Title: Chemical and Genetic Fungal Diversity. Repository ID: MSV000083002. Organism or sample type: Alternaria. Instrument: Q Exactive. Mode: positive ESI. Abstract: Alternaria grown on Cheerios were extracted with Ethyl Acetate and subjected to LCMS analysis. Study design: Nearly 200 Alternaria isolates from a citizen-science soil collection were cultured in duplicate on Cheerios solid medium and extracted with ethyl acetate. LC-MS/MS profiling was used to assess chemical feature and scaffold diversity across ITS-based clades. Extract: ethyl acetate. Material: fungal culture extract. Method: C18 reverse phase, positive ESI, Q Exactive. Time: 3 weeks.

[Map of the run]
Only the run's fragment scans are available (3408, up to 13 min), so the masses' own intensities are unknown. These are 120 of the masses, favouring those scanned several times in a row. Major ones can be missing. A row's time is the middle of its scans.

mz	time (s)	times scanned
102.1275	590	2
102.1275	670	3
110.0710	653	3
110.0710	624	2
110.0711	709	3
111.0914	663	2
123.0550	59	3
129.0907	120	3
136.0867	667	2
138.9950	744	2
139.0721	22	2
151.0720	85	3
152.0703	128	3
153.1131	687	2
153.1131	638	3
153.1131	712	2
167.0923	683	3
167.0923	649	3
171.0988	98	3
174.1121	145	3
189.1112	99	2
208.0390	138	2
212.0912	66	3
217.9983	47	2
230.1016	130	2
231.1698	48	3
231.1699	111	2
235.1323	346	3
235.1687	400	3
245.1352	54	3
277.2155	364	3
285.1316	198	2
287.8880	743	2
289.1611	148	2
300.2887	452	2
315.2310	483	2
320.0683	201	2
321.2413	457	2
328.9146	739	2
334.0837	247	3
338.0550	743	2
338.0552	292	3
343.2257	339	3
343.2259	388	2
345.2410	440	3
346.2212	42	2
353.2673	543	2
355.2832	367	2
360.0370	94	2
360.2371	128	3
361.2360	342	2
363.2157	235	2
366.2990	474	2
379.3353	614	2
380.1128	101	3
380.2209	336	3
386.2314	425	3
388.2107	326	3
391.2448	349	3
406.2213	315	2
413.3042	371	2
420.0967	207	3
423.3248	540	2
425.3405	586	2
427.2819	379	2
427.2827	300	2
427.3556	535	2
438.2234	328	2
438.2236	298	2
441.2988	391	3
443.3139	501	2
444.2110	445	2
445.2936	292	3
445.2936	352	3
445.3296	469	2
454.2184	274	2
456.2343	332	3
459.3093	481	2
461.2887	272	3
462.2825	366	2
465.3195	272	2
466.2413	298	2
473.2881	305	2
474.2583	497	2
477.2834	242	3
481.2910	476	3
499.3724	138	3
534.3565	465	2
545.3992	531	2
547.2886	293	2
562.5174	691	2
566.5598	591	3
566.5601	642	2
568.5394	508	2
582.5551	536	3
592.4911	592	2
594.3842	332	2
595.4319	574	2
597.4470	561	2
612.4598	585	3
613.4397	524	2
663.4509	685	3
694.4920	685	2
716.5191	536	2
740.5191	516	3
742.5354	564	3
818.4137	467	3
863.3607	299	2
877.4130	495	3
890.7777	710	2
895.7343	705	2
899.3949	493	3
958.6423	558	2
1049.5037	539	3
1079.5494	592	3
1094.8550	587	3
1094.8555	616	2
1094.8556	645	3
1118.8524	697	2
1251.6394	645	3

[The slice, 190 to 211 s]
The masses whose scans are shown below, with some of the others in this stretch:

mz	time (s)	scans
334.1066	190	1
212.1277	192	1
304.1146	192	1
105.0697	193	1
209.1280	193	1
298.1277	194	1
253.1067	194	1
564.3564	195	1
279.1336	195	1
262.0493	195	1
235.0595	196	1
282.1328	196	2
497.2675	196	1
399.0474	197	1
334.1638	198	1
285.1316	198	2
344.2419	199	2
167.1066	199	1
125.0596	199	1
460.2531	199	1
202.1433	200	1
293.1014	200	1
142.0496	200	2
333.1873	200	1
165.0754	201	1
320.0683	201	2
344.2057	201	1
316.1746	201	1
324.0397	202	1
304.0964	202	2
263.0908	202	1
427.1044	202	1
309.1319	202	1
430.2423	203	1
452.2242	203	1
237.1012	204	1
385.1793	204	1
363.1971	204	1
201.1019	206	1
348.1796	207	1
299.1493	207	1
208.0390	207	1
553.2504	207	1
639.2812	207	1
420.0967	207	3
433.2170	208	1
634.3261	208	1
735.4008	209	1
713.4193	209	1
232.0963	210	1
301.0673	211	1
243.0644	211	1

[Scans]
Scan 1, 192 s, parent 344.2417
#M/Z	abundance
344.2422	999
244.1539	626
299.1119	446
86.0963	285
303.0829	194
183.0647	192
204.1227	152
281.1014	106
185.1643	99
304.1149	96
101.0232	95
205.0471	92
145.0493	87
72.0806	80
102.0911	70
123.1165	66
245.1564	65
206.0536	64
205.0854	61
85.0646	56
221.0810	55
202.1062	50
C18H34NO5+; most likely C18H33NO5 as [M+H]+. No structure assigned. This scan alone may not settle the call.
Peak formulas, by exact mass:
- 344.2422 C18H34NO5+ precursor
- 244.1539 C12H22NO4+
- 204.1227 C9H18NO4+
- 202.1062 C9H16NO4+
- 183.0647 C9H11O4+
- 145.0493 C6H9O4+
- 123.1165 C9H15+
- 102.0911 C5H12NO+
- 101.0232 C4H5O3+
- 86.0963 C5H12N+
- 85.0646 C5H9O+
- 72.0806 C4H10N+

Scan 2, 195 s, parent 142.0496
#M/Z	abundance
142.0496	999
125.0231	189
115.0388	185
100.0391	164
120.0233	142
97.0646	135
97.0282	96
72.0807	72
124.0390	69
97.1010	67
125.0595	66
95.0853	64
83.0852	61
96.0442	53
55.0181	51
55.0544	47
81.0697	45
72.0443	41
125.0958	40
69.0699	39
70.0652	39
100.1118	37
The ion is C6H8NO3+.
Peak formulas, by exact mass:
- 142.0496 C6H8NO3+ precursor
- 125.0231 C6H5O3+ (NH3 lost)
- 124.0390 C6H6NO2+ (H2O lost)
- 115.0388 C5H7O3+ (HCN lost)
- 100.0391 C4H6NO2+ (C2H2O lost)
- 97.0282 C5H5O2+ (CH3NO lost)
- 96.0442 C5H6NO+ (CH2O2 lost)
- 72.0443 C3H6NO+ (C3H2O2 lost)
- 70.0652 C4H8N+ (C2O3 lost)
- 55.0544 C4H7+ (C2HNO3 lost)
- 55.0181 C3H3O+ (C3H5NO2 lost)

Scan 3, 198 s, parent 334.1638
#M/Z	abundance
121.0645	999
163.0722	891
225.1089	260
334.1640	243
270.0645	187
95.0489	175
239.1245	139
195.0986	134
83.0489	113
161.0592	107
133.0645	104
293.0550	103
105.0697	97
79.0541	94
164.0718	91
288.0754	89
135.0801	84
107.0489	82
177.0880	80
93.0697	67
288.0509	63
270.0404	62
Best ion formula, uncertain: C18H24NO5+.

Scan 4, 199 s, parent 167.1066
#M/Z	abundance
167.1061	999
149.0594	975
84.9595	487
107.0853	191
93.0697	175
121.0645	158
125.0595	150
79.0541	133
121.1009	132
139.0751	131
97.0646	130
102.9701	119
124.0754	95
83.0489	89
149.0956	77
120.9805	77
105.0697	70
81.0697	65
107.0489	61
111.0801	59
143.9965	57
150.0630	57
C10H15O2+; most likely C10H14O2 as [M+H]+. No structure assigned.

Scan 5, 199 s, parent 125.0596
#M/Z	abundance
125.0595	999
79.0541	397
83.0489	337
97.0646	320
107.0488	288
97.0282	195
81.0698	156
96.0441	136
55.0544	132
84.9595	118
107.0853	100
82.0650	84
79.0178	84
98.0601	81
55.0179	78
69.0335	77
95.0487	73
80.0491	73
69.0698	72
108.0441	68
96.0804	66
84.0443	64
Precursor loses H2O to 107.0488, CO to 97.0646, C2H2O to 83.0489, CH2O2 to 79.0541. By mass alone: 107.0488 C7H7O+, 97.0646 C6H9O+, 97.0282 C5H5O2+, 96.0441 C5H6NO+, 95.0487 C6H7O+, 84.0443 C4H6NO+, 83.0489 C5H7O+, 81.0698 C6H9+, 80.0491 C5H6N+, 79.0541 C6H7+, 79.0178 C5H3O+, 69.0698 C5H9+, 69.0335 C4H5O+, 55.0544 C4H7+, 55.0179 C3H3O+. Commonly read as 84.0443 (glutamate or glutamine fragment), though other structures fit.

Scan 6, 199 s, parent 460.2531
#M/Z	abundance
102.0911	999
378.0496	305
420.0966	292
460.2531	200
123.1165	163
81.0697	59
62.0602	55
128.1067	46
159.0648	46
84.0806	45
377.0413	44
C22H38NO9+; most likely C22H37NO9 as [M+H]+. No structure assigned. This scan alone may not settle the call.
Peak formulas, by exact mass:
- 460.2531 C22H38NO9+ precursor
- 159.0648 C7H11O4+
- 128.1067 C7H14NO+
- 123.1165 C9H15+
- 102.0911 C5H12NO+
- 84.0806 C5H10N+
- 81.0697 C6H9+
- 62.0602 C2H8NO+
Ranked candidates for C22H37NO9 [M+H]+:
- 13% COC(=O)CCC(=O)OCCOC(=O)CCC(=O)OCCN1C(C)(C)CC(O)CC1(C)C (in silico)
- 87% other

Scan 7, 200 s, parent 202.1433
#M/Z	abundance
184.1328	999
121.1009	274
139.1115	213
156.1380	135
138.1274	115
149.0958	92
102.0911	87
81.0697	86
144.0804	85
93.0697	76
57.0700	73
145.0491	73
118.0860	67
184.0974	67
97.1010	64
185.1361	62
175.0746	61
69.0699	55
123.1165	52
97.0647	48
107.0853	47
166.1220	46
Tentatively 10-amino-10-oxodecanoic acid, NC(=O)CCCCCCCCC(=O)O (C10H19NO3, [M+H]+).
Peak formulas, by exact mass:
- 184.1328 C10H18NO2+ (H2O lost)
- 166.1220 C10H16NO+ (2 H2O lost)
- 156.1380 C9H18NO+ (CH2O2 lost)
- 149.0958 C10H13O+ (2 H2O + NH3 lost)
- 139.1115 C9H15O+ (CH5NO2 lost)
- 138.1274 C9H16N+ (CH2O2 + H2O lost)
- 123.1165 C9H15+ (CH5NO3 lost)
- 121.1009 C9H13+
- 118.0860 C5H12NO2+ (C5H8O lost)
- 107.0853 C8H11+
- 102.0911 C5H12NO+
- 97.1010 C7H13+
- 97.0647 C6H9O+
- 93.0697 C7H9+
- 81.0697 C6H9+
- 69.0699 C5H9+
- 57.0700 C4H9+
Ranked candidates for C10H19NO3 [M+H]+:
- 59% 10-amino-10-oxodecanoic acid, NC(=O)CCCCCCCCC(=O)O
- 8% 8-amino-3,6-dimethyl-8-oxooctanoic acid, CC(CCC(C)CC(=O)O)CC(N)=O
- 33% other

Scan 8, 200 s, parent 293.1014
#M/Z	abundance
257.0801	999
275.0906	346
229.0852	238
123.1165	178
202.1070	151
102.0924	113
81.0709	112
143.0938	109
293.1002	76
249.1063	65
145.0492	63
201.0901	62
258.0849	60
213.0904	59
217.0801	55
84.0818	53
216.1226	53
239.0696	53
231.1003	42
[M+H]+ of C15H16O6, probably Altenuene, COc1cc(O)c2c(c1)C1=CC(O)C(O)CC1(C)OC2=O.
Peak formulas, by exact mass:
- 293.1002 C15H17O6+ precursor
- 275.0906 C15H15O5+ (H2O lost)
- 257.0801 C15H13O4+ (2 H2O lost)
- 239.0696 C15H11O3+ (3 H2O lost)
- 231.1003 C14H15O3+ (CH2O3 lost)
- 229.0852 C14H13O3+ (CH2O2 + H2O lost)
- 213.0904 C14H13O2+ (CH4O4 lost)
- 201.0901 C13H13O2+ (C2H4O4 lost)
- 145.0492 C6H9O4+
Ranked candidates for C15H16O6 [M+H]+:
- 77% Altenuene, COc1cc(O)c2c(c1)C1=CC(O)C(O)CC1(C)OC2=O
- 23% other

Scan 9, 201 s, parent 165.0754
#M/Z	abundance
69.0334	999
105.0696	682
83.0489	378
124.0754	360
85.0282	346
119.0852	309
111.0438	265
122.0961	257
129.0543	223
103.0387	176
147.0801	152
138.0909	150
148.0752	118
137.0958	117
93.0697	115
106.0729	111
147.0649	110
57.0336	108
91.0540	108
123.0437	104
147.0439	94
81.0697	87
C6H13O5+; most likely C6H12O5 as [M+H]+. No structure assigned.
Peak formulas, by exact mass:
- 147.0649 C6H11O4+ (H2O lost)
- 129.0543 C6H9O3+ (2 H2O lost)
- 111.0438 C6H7O2+ (3 H2O lost)
- 103.0387 C4H7O3+ (C2H6O2 lost)
- 85.0282 C4H5O2+
- 83.0489 C5H7O+
- 69.0334 C4H5O+
- 57.0336 C3H5O+
Ranked candidates for C6H12O5 [M+H]+:
- 15% 2-deoxyglucose, O=CCC(O)C(O)C(O)CO
- 4% Rhamnose, CC(O)C(O)C(O)C(O)C=O
- 4% 2,4,5,6-tetrahydroxyhexanal, O=CC(O)CC(O)C(O)CO
- 3% 2-[(1R)-1,2-dihydroxyethyl]oxolane-3,4-diol, OCC(O)C1OCC(O)C1O
- 74% other

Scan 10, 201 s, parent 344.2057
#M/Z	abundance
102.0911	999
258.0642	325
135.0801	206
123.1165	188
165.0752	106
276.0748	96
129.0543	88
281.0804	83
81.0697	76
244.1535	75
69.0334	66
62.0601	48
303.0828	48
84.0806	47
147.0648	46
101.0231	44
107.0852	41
Best ion formula, uncertain: C17H30NO6+.
Peak formulas, by exact mass:
- 244.1535 C12H22NO4+
- 165.0752 C6H13O5+
- 147.0648 C6H11O4+
- 135.0801 C9H11O+
- 129.0543 C6H9O3+
- 123.1165 C9H15+
- 107.0852 C8H11+
- 101.0231 C4H5O3+
- 81.0697 C6H9+
- 69.0334 C4H5O+

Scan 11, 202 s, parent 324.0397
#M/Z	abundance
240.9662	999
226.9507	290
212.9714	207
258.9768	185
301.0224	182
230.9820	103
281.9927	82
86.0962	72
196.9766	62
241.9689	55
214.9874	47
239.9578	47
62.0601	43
By mass alone: 86.0962 C5H12N+. Tentative formulas, best first: C12H16Cl2NO5+, score 0.18.

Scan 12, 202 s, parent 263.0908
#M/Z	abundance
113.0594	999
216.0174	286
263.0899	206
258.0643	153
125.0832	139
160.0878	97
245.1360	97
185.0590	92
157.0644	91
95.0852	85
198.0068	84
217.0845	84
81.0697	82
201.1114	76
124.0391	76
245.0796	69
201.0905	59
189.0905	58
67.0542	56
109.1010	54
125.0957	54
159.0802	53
C14H15O5+; most likely C14H14O5 as [M+H]+. No structure assigned. This scan alone may not settle the call.
Peak formulas, by exact mass:
- 263.0899 C14H15O5+ precursor
- 245.0796 C14H13O4+ (H2O lost)
- 217.0845 C13H13O3+ (CH2O2 lost)
- 201.0905 C13H13O2+ (CH2O3 lost)
- 189.0905 C12H13O2+ (C2H2O3 lost)
- 185.0590 C12H9O2+ (C2H6O3 lost)
- 159.0802 C11H11O+
- 157.0644 C11H9O+
- 113.0594 C6H9O2+
- 95.0852 C7H11+
- 81.0697 C6H9+
- 67.0542 C5H7+

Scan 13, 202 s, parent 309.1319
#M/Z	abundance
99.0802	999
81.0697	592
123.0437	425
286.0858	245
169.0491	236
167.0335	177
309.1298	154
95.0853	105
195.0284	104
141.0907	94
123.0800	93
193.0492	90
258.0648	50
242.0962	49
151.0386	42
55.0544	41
Tentatively 11-Hydroxycurvularin, CC1CCCC(O)CC(=O)c2c(O)cc(O)cc2CC(=O)O1 (C16H20O6, [M+H]+).
Peak formulas, by exact mass:
- 309.1298 C16H21O6+ precursor
- 195.0284 C9H7O5+
- 193.0492 C10H9O4+
- 169.0491 C8H9O4+
- 167.0335 C8H7O4+
- 151.0386 C8H7O3+
- 141.0907 C8H13O2+
- 123.0800 C8H11O+
- 123.0437 C7H7O2+
- 99.0802 C6H11O+
- 95.0853 C7H11+
- 81.0697 C6H9+
- 55.0544 C4H7+
Ranked candidates for C16H20O6 [M+H]+:
- 68% 11-Hydroxycurvularin, CC1CCCC(O)CC(=O)c2c(O)cc(O)cc2CC(=O)O1
- 9% Curvulone C, CC1CCCC(CC(=O)c2c(O)cc(O)cc2CC(=O)O)O1
- 4% Sumalactone D, CC(O)C1CCCCC(=O)c2c(O)cc(O)cc2CC(=O)O1
- 19% other

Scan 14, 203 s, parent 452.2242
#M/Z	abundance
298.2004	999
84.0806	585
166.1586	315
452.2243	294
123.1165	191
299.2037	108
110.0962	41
Tentatively COC(=O)CCC(=O)OCCN1C(C)(C)CC(OC(=O)CCC(=O)OC)CC1(C)C (C21H35NO8, [M+Na]+).
Peak formulas, by exact mass:
- 452.2243 C21H35NNaO8+ precursor
- 298.2004 C16H28NO4+
- 166.1586 C11H20N+
- 123.1165 C9H15+
- 110.0962 C7H12N+
- 84.0806 C5H10N+
Ranked candidates for C21H35NO8 [M+Na]+:
- 52% COC(=O)CCC(=O)OCCN1C(C)(C)CC(OC(=O)CCC(=O)OC)CC1(C)C
- 48% other

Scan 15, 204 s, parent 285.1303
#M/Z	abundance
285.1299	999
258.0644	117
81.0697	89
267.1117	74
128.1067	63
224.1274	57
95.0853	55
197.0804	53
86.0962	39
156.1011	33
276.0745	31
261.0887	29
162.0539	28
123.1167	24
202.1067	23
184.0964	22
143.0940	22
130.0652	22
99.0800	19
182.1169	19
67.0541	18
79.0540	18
By mass alone: 156.1011 C8H14NO2+, 128.1067 C7H14NO+, 123.1167 C9H15+, 99.0800 C6H11O+, 95.0853 C7H11+, 86.0962 C5H12N+, 81.0697 C6H9+, 79.0540 C6H7+, 67.0541 C5H7+. Commonly read as 86.0962 (leucine or isoleucine immonium), though other structures fit.

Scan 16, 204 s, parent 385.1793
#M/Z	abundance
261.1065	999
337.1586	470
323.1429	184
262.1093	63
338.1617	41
Best ion formula, uncertain: C13H26N6NaO6+.
Peak formulas, by exact mass:
- 337.1586 C12H22N6NaO4+ (CH4O2 lost)
- 323.1429 C11H20N6NaO4+ (C2H6O2 lost)
- 261.1065 C8H15N5O5+•
Ranked candidates for C13H26N6O6 [M+Na]+:
- 32% COCN(COC)c1nc(N(CO)CO)nc(N(COC)COC)n1
- 12% COCN(CO)c1nc(N(CO)COC)nc(N(COC)COC)n1
- 56% other

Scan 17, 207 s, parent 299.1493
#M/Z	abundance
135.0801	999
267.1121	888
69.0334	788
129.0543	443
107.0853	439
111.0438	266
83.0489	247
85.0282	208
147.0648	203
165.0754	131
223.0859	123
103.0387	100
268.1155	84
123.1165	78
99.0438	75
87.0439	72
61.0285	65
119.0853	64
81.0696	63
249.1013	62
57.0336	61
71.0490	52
Best ion formula, uncertain: C15H23O6+. This scan alone may not settle the call.
Peak formulas, by exact mass:
- 165.0754 C6H13O5+
- 147.0648 C6H11O4+
- 135.0801 C9H11O+
- 129.0543 C6H9O3+
- 123.1165 C9H15+
- 119.0853 C9H11+
- 111.0438 C6H7O2+
- 107.0853 C8H11+
- 103.0387 C4H7O3+
- 99.0438 C5H7O2+
- 87.0439 C4H7O2+
- 85.0282 C4H5O2+
- 83.0489 C5H7O+
- 81.0696 C6H9+
- 71.0490 C4H7O+
- 69.0334 C4H5O+
- 61.0285 C2H5O2+
- 57.0336 C3H5O+

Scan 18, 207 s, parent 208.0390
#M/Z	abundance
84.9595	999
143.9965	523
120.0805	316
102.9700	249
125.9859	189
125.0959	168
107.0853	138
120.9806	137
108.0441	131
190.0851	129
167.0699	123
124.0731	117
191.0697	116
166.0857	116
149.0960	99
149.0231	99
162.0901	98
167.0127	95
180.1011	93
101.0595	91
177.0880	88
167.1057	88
Not annotated.

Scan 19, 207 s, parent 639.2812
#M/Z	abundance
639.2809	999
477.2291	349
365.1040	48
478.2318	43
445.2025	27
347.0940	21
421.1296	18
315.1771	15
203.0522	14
C26H48NaO16+; most likely C26H48O16 as [M+Na]+. No structure assigned.
Peak formulas, by exact mass:
- 639.2809 C26H48NaO16+ precursor
- 477.2291 C20H38NaO11+
- 445.2025 C19H34NaO10+
- 421.1296 C15H26NaO12+
- 365.1040 C12H22NaO11+
- 347.0940 C12H20NaO10+
- 315.1771 C14H28NaO6+
- 203.0522 C6H12NaO6+

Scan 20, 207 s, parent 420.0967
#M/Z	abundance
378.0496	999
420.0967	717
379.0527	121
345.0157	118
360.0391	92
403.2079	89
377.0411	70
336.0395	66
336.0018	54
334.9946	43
Probably not a sample metabolite as such: iron adduct ion, FeC18H24N2O6+.

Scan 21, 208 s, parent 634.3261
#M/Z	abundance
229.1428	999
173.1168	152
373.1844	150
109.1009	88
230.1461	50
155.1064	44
Elutes with scan 19, and together they fit one molecule, C26H48O16, as [M+Na]+ there and [M+NH4]+ here. So this ion is probably C26H52NO16+.
Peak formulas, by exact mass:
- 229.1428 C12H21O4+
- 173.1168 C9H17O3+
- 155.1064 C9H15O2+
- 109.1009 C8H13+

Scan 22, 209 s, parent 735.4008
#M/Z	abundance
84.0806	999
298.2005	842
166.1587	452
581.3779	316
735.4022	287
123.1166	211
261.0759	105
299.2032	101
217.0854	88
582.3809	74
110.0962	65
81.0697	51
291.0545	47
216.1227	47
By mass alone: 166.1587 C11H20N+, 123.1166 C9H15+, 110.0962 C7H12N+, 84.0806 C5H10N+, 81.0697 C6H9+. Commonly read as 84.0806 (lysine or pipecolate immonium), though other structures fit.

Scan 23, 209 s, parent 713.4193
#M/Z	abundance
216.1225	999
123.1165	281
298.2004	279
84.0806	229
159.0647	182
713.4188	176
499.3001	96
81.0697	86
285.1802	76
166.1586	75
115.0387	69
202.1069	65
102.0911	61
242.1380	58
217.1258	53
Best ion formula, uncertain: C36H61N2O12+.
Peak formulas, by exact mass:
- 713.4188 C36H61N2O12+ precursor
- 499.3001 C25H43N2O8+
- 298.2004 C16H28NO4+
- 285.1802 C14H25N2O4+
- 242.1380 C12H20NO4+
- 216.1225 C10H18NO4+
- 202.1069 C9H16NO4+
- 166.1586 C11H20N+
- 159.0647 C7H11O4+
- 123.1165 C9H15+
- 115.0387 C5H7O3+
- 102.0911 C5H12NO+
- 84.0806 C5H10N+
- 81.0697 C6H9+

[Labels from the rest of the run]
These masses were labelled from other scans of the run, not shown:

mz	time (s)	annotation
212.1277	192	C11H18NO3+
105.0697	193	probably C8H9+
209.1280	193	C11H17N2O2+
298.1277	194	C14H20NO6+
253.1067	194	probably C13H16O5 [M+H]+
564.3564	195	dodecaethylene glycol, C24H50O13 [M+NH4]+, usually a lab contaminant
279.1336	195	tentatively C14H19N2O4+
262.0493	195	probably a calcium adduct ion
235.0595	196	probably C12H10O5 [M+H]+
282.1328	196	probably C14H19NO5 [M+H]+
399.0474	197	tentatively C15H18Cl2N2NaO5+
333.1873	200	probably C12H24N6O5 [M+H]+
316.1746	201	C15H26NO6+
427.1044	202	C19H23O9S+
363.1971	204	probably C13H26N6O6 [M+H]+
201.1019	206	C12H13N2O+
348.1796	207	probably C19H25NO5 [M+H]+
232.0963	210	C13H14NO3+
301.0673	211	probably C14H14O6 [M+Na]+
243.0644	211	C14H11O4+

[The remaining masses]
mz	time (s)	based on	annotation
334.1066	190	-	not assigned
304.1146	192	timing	probably [M+Na]+ of the molecule that gives 282.1328 (C14H19NO5)
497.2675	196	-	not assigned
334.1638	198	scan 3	tentatively C18H24NO5+
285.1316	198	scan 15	not assigned
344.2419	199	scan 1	probably C18H33NO5 [M+H]+
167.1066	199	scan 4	probably C10H14O2 [M+H]+
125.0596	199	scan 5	not assigned
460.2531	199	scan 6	probably C22H37NO9 [M+H]+
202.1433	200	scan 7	tentatively 10-amino-10-oxodecanoic acid, C10H19NO3 [M+H]+
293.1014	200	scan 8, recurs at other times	likely Altenuene, C15H16O6 [M+H]+ (perhaps background, or a peak's tail)
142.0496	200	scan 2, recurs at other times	C6H8NO3+ (perhaps background, or a peak's tail)
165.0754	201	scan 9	probably C6H12O5 [M+H]+
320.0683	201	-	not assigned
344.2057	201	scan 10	tentatively C17H30NO6+
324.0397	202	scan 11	not assigned
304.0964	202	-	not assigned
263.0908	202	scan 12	probably C14H14O5 [M+H]+
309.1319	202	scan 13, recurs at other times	tentatively 11-Hydroxycurvularin, C16H20O6 [M+H]+ (perhaps background, or a peak's tail)
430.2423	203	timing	probably [M+H]+ of the molecule that gives 452.2242 (C21H35NO8), usually a lab contaminant
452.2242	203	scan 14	tentatively COC(=O)CCC(=O)OCCN1C(C)(C)CC(OC(=O)CCC(=O)OC)CC1(C)C, C21H35NO8 [M+Na]+, usually a lab contaminant
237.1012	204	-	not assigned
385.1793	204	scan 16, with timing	probably [M+Na]+ of the molecule that gives 363.1971 (C13H26N6O6)
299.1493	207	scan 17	tentatively C15H23O6+
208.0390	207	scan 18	not assigned
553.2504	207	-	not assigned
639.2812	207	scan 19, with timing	probably [M+Na]+ of the molecule that gives 634.3261 (C26H48O16)
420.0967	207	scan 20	probably an iron adduct ion
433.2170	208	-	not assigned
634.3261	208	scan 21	probably C26H48O16 [M+NH4]+
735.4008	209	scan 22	not assigned
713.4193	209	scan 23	tentatively C36H61N2O12+

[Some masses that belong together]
- At 196 s, 2 masses probably come from one molecule, C14H19NO5: 282.1328 [M+H]+ and 304.1146 [M+Na]+.
- At 203 s, 2 masses probably come from one molecule, tentatively COC(=O)CCC(=O)OCCN1C(C)(C)CC(OC(=O)CCC(=O)OC)CC1(C)C (C21H35NO8), usually a lab contaminant: 452.2242 [M+Na]+ and 430.2423 [M+H]+.
- At 204 s, 2 masses probably come from one molecule, C13H26N6O6: 363.1971 [M+H]+ and 385.1793 [M+Na]+.
- At 208 s, 2 masses probably come from one molecule, C26H48O16: 634.3261 [M+NH4]+ and 639.2812 [M+Na]+.